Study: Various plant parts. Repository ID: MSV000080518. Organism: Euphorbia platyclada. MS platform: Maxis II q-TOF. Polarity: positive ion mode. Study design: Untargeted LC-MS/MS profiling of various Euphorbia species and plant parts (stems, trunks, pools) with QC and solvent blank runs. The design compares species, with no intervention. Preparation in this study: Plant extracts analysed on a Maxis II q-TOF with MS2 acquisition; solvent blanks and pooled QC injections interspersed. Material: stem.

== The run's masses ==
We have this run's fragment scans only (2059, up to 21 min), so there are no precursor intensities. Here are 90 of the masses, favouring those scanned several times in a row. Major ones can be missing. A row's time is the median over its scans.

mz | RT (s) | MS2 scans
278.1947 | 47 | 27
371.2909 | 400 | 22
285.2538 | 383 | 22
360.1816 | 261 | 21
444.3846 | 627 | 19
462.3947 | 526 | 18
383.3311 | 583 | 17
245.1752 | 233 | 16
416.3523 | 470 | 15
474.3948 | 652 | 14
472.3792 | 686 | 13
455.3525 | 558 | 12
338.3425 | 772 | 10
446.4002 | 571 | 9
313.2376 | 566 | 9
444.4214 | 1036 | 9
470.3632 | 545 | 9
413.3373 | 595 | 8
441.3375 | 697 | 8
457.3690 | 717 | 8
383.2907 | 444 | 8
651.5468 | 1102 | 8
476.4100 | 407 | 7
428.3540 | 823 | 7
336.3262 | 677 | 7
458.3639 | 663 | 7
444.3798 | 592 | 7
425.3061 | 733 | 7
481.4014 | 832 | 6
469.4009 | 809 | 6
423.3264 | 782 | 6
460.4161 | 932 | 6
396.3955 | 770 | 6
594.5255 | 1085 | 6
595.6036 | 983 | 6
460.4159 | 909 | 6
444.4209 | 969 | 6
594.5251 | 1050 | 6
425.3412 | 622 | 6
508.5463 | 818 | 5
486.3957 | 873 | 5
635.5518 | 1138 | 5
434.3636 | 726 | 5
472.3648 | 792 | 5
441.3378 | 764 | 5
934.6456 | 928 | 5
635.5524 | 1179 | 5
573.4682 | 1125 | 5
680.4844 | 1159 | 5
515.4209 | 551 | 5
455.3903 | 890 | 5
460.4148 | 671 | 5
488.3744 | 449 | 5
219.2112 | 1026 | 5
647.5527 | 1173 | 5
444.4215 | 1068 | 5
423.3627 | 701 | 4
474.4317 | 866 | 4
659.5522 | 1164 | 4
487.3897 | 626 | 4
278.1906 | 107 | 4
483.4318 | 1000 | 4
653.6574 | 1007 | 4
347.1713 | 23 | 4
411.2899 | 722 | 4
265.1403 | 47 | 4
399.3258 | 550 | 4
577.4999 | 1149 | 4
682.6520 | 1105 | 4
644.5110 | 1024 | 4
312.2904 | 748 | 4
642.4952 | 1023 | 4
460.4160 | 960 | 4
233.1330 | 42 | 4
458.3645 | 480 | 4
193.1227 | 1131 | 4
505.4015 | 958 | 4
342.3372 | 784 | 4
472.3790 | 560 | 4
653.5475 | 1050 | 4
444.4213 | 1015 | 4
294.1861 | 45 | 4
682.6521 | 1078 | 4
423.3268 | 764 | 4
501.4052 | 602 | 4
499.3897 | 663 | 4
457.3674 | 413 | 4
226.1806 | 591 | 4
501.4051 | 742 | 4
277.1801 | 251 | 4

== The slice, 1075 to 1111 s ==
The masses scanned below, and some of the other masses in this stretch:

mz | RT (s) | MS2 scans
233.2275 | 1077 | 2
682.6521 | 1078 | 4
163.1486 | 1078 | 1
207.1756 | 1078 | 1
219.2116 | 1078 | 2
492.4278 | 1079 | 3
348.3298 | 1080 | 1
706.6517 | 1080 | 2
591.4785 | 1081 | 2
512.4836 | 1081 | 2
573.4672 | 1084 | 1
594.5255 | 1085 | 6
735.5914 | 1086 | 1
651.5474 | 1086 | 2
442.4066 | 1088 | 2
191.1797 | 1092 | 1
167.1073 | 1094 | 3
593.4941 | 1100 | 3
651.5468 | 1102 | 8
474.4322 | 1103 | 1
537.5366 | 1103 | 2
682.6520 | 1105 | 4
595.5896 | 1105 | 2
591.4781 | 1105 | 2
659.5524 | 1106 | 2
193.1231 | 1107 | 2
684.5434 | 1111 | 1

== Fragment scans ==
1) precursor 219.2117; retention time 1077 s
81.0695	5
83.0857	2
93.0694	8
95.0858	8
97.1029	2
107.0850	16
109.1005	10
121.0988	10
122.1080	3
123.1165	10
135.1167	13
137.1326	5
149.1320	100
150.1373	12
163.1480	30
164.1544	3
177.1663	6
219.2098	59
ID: Ion formula C16H27+; adduct and structure open. Confidence 0.92.
Peak formulas, by exact mass: 219.2098 precursor; 109.1005 C8H13+; 107.0850 C8H11+; 95.0858 C7H11+; 93.0694 C7H9+; 81.0695 C6H9+

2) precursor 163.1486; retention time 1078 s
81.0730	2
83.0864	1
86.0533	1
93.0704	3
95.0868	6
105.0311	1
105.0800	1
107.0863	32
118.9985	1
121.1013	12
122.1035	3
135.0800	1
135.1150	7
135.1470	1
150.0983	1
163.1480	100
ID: Ion formula C12H19+; adduct and structure open. Confidence 0.91.
Peak formulas, by exact mass: 107.0863 C8H11+; 95.0868 C7H11+; 93.0704 C7H9+

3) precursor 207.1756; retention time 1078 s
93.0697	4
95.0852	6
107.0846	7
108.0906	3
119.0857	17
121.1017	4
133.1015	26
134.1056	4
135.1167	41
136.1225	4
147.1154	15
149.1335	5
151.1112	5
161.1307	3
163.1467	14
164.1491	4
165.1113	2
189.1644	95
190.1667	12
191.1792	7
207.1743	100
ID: Ion formula C14H23O+; adduct and structure open. Confidence 1.00.
Peak formulas, by exact mass: 207.1743 precursor; 151.1112 C10H15O+; 147.1154 C11H15+; 133.1015 C10H13+; 119.0857 C9H11+; 107.0846 C8H11+; 95.0852 C7H11+

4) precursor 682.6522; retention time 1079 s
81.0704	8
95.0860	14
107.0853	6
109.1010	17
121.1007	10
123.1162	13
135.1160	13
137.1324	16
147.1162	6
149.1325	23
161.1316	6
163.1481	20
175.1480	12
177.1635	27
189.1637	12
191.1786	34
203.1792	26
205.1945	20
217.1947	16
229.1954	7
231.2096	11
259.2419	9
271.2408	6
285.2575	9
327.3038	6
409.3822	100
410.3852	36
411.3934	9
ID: Ion C46H84NO2+, likely [M+NH4]+ of C46H80O2; structure open. Confidence 0.93.
Peak formulas, by exact mass: 411.3934 C30H51+; 409.3822 C30H49+; 327.3038 C24H39+; 285.2575 C21H33+; 271.2408 C20H31+; 259.2419 C19H31+; 231.2096 C17H27+; 229.1954 C17H25+; 217.1947 C16H25+; 205.1945 C15H25+; 175.1480 C13H19+; 161.1316 C12H17+; 147.1162 C11H15+; 109.1010 C8H13+; 107.0853 C8H11+; 95.0860 C7H11+; 81.0704 C6H9+

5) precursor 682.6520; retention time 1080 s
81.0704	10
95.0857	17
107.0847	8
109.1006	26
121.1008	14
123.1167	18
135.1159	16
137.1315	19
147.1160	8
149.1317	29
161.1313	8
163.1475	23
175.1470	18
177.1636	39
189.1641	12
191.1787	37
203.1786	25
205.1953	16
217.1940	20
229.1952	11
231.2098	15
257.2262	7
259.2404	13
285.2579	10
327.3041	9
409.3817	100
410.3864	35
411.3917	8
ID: Ion C46H84NO2+, likely [M+NH4]+ of C46H80O2; structure open. Confidence 0.92.
Peak formulas, by exact mass: 409.3817 C30H49+; 327.3041 C24H39+; 285.2579 C21H33+; 259.2404 C19H31+; 257.2262 C19H29+; 231.2098 C17H27+; 229.1952 C17H25+; 217.1940 C16H25+; 205.1953 C15H25+; 175.1470 C13H19+; 161.1313 C12H17+; 147.1160 C11H15+; 109.1006 C8H13+; 107.0847 C8H11+; 95.0857 C7H11+; 81.0704 C6H9+

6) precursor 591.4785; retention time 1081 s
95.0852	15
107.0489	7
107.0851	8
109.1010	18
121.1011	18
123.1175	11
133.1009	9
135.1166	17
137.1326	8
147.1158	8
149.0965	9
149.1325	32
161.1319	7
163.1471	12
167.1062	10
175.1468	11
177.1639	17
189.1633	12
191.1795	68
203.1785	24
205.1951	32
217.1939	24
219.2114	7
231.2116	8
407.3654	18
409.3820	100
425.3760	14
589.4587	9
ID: Ion formula C40H63O3+; adduct and structure open. This ion alone may not settle the call. Confidence 0.92.
Peak formulas, by exact mass: 425.3760 C30H49O+; 409.3820 C30H49+; 407.3654 C30H47+; 231.2116 C17H27+; 219.2114 C16H27+; 217.1939 C16H25+; 205.1951 C15H25+; 175.1468 C13H19+; 167.1062 C10H15O2+; 161.1319 C12H17+; 149.0965 C10H13O+; 147.1158 C11H15+; 133.1009 C10H13+; 109.1010 C8H13+; 107.0851 C8H11+; 107.0489 C7H7O+; 95.0852 C7H11+

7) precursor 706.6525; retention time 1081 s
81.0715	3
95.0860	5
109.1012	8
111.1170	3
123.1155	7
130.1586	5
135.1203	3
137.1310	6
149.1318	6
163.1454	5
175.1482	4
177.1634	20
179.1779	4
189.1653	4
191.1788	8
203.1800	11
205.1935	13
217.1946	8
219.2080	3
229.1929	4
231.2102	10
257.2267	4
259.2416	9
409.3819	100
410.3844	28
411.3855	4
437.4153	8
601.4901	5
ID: Ion C48H84NO2+, likely [M+NH4]+ of C48H80O2; structure open. Confidence 0.97. Likely class: Prenol lipids.
Possible structures for C48H80O2 [M+NH4]+ (probability): CCCCCC=CCC=CCCCCCCCC(=O)OC1CCC2(C)C3=C(CCC2C1(C)C)C1(C)CCC(C(C)CCC=C(C)C)C1(C)CC3 0.36; C=C(C)C1CCC2(C)CCC3(C)C(CCC4C5(C)CCC(OC(=O)CC=CCCCCCCCC=CCCCCC)C(C)(C)C5CCC43C)C12 0.10; other 0.54
Peak formulas, by exact mass: 437.4153 C32H53+; 409.3819 C30H49+; 259.2416 C19H31+; 257.2267 C19H29+; 231.2102 C17H27+; 229.1929 C17H25+; 217.1946 C16H25+; 205.1935 C15H25+; 179.1779 C13H23+; 109.1012 C8H13+; 95.0860 C7H11+

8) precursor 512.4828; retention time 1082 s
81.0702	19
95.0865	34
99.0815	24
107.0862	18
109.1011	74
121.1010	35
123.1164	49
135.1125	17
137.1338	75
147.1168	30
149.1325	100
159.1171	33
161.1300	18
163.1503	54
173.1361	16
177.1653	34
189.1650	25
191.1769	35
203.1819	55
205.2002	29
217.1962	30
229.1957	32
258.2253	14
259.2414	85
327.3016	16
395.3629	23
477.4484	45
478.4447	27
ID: Ion formula C35H62NO+; adduct and structure open. Confidence 0.93.
Peak formulas, by exact mass: 478.4447 C34H56N+; 477.4484 C35H57+; 395.3629 C29H47+; 327.3016 C24H39+; 259.2414 C19H31+; 229.1957 C17H25+; 217.1962 C16H25+; 159.1171 C12H15+; 147.1168 C11H15+; 109.1011 C8H13+; 107.0862 C8H11+; 99.0815 C6H11O+; 95.0865 C7H11+; 81.0702 C6H9+

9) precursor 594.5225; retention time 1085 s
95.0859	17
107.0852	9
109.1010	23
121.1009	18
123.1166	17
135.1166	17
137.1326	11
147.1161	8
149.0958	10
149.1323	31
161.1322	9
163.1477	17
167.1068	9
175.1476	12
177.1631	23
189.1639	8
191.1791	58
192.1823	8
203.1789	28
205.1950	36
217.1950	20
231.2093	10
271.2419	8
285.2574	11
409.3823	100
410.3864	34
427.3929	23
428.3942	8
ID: Candidate ion formulas, none certain: C40H68NO2+, score 0.56. If C40H68NO2+: assigned product ions: 427.3929 C30H51O+, 409.3823 C30H49+, 285.2574 C21H33+, 271.2419 C20H31+, 231.2093 C17H27+, 217.1950 C16H25+, 205.1950 C15H25+, 175.1476 C13H19+, 167.1068 C10H15O2+, 161.1322 C12H17+, 149.0958 C10H13O+, 147.1161 C11H15+, 109.1010 C8H13+, 107.0852 C8H11+, 95.0859 C7H11+.

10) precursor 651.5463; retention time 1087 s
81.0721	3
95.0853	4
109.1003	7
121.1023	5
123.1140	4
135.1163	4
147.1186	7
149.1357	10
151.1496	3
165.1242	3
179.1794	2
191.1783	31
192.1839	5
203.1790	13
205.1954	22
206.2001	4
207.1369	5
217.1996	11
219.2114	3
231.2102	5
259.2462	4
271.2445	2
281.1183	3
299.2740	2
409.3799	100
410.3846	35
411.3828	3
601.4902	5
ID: Formula only (level 4): C37H68F2N6O, [M+H]+.
Peak formulas, by exact mass: 217.1996 C10H25N4O+; 147.1186 C8H16FO+; 109.1003 C8H13+

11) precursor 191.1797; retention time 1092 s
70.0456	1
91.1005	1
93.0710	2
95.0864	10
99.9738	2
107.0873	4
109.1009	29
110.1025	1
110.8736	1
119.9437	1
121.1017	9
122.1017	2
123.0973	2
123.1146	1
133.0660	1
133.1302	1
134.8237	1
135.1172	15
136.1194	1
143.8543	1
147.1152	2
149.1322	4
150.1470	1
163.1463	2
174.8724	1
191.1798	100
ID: Ion formula C14H23+; adduct and structure open. Confidence 1.00.
Peak formulas, by exact mass: 147.1152 C11H15+; 109.1009 C8H13+; 95.0864 C7H11+; 93.0710 C7H9+

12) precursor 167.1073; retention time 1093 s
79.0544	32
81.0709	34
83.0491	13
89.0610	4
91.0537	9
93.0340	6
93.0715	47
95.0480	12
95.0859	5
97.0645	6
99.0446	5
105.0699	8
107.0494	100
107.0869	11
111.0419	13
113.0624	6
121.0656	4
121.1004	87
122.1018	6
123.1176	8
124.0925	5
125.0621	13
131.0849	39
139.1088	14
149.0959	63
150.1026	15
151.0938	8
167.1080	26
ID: Ion formula C10H15O2+; adduct and structure open. Confidence 1.00.
Peak formulas, by exact mass: 167.1080 precursor; 149.0959 C10H13O+; 131.0849 C10H11+; 107.0869 C8H11+; 107.0494 C7H7O+; 105.0699 C8H9+; 99.0446 C5H7O2+; 97.0645 C6H9O+; 95.0859 C7H11+; 95.0480 C6H7O+; 93.0715 C7H9+; 93.0340 C6H5O+; 91.0537 C7H7+; 83.0491 C5H7O+; 81.0709 C6H9+; 79.0544 C6H7+

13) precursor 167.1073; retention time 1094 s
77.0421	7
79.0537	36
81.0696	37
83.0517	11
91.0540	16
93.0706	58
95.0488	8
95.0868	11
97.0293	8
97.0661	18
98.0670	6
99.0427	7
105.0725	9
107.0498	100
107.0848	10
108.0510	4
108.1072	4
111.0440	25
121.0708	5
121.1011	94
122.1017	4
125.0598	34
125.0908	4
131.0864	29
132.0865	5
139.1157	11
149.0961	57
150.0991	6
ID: Ion formula C10H15O2+; adduct and structure open. Confidence 1.00.
Peak formulas, by exact mass: 149.0961 C10H13O+; 131.0864 C10H11+; 125.0598 C7H9O2+; 111.0440 C6H7O2+; 107.0848 C8H11+; 107.0498 C7H7O+; 99.0427 C5H7O2+; 97.0661 C6H9O+; 97.0293 C5H5O2+; 95.0868 C7H11+; 95.0488 C6H7O+; 93.0706 C7H9+; 91.0540 C7H7+; 81.0696 C6H9+; 79.0537 C6H7+

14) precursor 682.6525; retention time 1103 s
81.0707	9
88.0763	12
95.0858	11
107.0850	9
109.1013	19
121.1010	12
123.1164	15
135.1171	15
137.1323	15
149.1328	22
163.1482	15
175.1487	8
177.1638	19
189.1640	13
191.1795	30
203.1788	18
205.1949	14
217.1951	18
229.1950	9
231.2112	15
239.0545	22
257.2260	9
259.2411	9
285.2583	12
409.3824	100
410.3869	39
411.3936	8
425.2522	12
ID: Ion C46H84NO2+, likely [M+NH4]+ of C46H80O2; structure open. Confidence 0.92.
Peak formulas, by exact mass: 411.3936 C30H51+; 409.3824 C30H49+; 285.2583 C21H33+; 259.2411 C19H31+; 257.2260 C19H29+; 231.2112 C17H27+; 229.1950 C17H25+; 217.1951 C16H25+; 205.1949 C15H25+; 175.1487 C13H19+; 109.1013 C8H13+; 107.0850 C8H11+; 95.0858 C7H11+; 81.0707 C6H9+

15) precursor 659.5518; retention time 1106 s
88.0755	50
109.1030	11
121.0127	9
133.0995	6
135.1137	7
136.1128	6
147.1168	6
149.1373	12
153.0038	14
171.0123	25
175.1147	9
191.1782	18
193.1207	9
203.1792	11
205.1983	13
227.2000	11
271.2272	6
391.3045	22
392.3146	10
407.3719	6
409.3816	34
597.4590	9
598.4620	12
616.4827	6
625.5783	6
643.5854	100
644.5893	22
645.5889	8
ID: Best ion formula, uncertain: C41H72NO5+. The selected precursor is its M+1 isotope peak.

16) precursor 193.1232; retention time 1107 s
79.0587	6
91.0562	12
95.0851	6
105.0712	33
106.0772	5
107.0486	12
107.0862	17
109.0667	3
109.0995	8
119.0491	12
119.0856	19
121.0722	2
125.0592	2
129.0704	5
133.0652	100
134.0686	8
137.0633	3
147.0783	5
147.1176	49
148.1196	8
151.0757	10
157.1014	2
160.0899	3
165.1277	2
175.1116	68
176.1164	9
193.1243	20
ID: Ion formula C12H17O2+; adduct and structure open. Confidence 1.00.
Peak formulas, by exact mass: 193.1243 precursor; 175.1116 C12H15O+; 151.0757 C9H11O2+; 147.1176 C11H15+; 147.0783 C10H11O+; 133.0652 C9H9O+; 129.0704 C10H9+; 119.0856 C9H11+; 119.0491 C8H7O+; 109.0995 C8H13+; 107.0862 C8H11+; 107.0486 C7H7O+; 105.0712 C8H9+; 95.0851 C7H11+

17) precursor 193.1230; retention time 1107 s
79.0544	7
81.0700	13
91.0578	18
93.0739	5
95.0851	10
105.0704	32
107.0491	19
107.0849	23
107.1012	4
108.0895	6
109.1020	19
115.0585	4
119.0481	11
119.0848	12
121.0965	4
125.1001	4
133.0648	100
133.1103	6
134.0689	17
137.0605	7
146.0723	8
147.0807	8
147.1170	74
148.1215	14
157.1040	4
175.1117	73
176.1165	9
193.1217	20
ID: Ion formula C12H17O2+; adduct and structure open. Confidence 1.00.
Peak formulas, by exact mass: 193.1217 precursor; 175.1117 C12H15O+; 147.1170 C11H15+; 147.0807 C10H11O+; 137.0605 C8H9O2+; 133.0648 C9H9O+; 119.0848 C9H11+; 119.0481 C8H7O+; 109.1020 C8H13+; 107.0849 C8H11+; 107.0491 C7H7O+; 105.0704 C8H9+; 95.0851 C7H11+; 81.0700 C6H9+; 79.0544 C6H7+

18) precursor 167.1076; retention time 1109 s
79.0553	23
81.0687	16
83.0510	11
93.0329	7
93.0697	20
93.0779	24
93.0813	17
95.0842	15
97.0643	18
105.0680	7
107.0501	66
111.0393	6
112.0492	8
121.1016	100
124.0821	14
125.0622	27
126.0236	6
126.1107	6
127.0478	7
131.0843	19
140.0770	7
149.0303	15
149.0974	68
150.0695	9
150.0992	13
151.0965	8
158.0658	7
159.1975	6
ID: Ion formula C10H15O2+; adduct and structure open. Confidence 1.00.
Peak formulas, by exact mass: 149.0974 C10H13O+; 131.0843 C10H11+; 107.0501 C7H7O+; 105.0680 C8H9+; 97.0643 C6H9O+; 95.0842 C7H11+; 93.0697 C7H9+; 93.0329 C6H5O+; 81.0687 C6H9+; 79.0553 C6H7+

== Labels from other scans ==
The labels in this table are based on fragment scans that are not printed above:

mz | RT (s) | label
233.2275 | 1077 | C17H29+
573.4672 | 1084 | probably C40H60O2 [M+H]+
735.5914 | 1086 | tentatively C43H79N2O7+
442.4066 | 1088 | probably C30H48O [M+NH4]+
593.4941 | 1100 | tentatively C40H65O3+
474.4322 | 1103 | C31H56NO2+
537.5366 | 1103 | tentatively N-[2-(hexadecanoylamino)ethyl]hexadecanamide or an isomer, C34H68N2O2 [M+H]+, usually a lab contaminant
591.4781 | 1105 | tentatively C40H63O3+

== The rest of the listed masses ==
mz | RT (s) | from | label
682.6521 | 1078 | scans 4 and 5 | probably C46H80O2 [M+NH4]+
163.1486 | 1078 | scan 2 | C12H19+
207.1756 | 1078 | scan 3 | C14H23O+
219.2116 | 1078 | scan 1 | C16H27+
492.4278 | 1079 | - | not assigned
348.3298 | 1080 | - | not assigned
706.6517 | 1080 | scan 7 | probably C48H80O2 [M+NH4]+
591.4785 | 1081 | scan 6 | probably C40H63O3+
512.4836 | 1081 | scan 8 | C35H62NO+
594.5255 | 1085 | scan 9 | not assigned
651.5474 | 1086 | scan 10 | probably C37H68F2N6O [M+H]+
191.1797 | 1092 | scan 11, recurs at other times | C14H23+ (perhaps background, or a peak's tail)
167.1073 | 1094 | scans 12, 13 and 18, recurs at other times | C10H15O2+ (perhaps background, or a peak's tail)
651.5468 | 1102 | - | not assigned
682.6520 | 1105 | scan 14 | probably C46H80O2 [M+NH4]+
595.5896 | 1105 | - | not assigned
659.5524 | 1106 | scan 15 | perhaps an isotope peak of C41H72NO5+
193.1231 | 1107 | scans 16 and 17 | C12H17O2+
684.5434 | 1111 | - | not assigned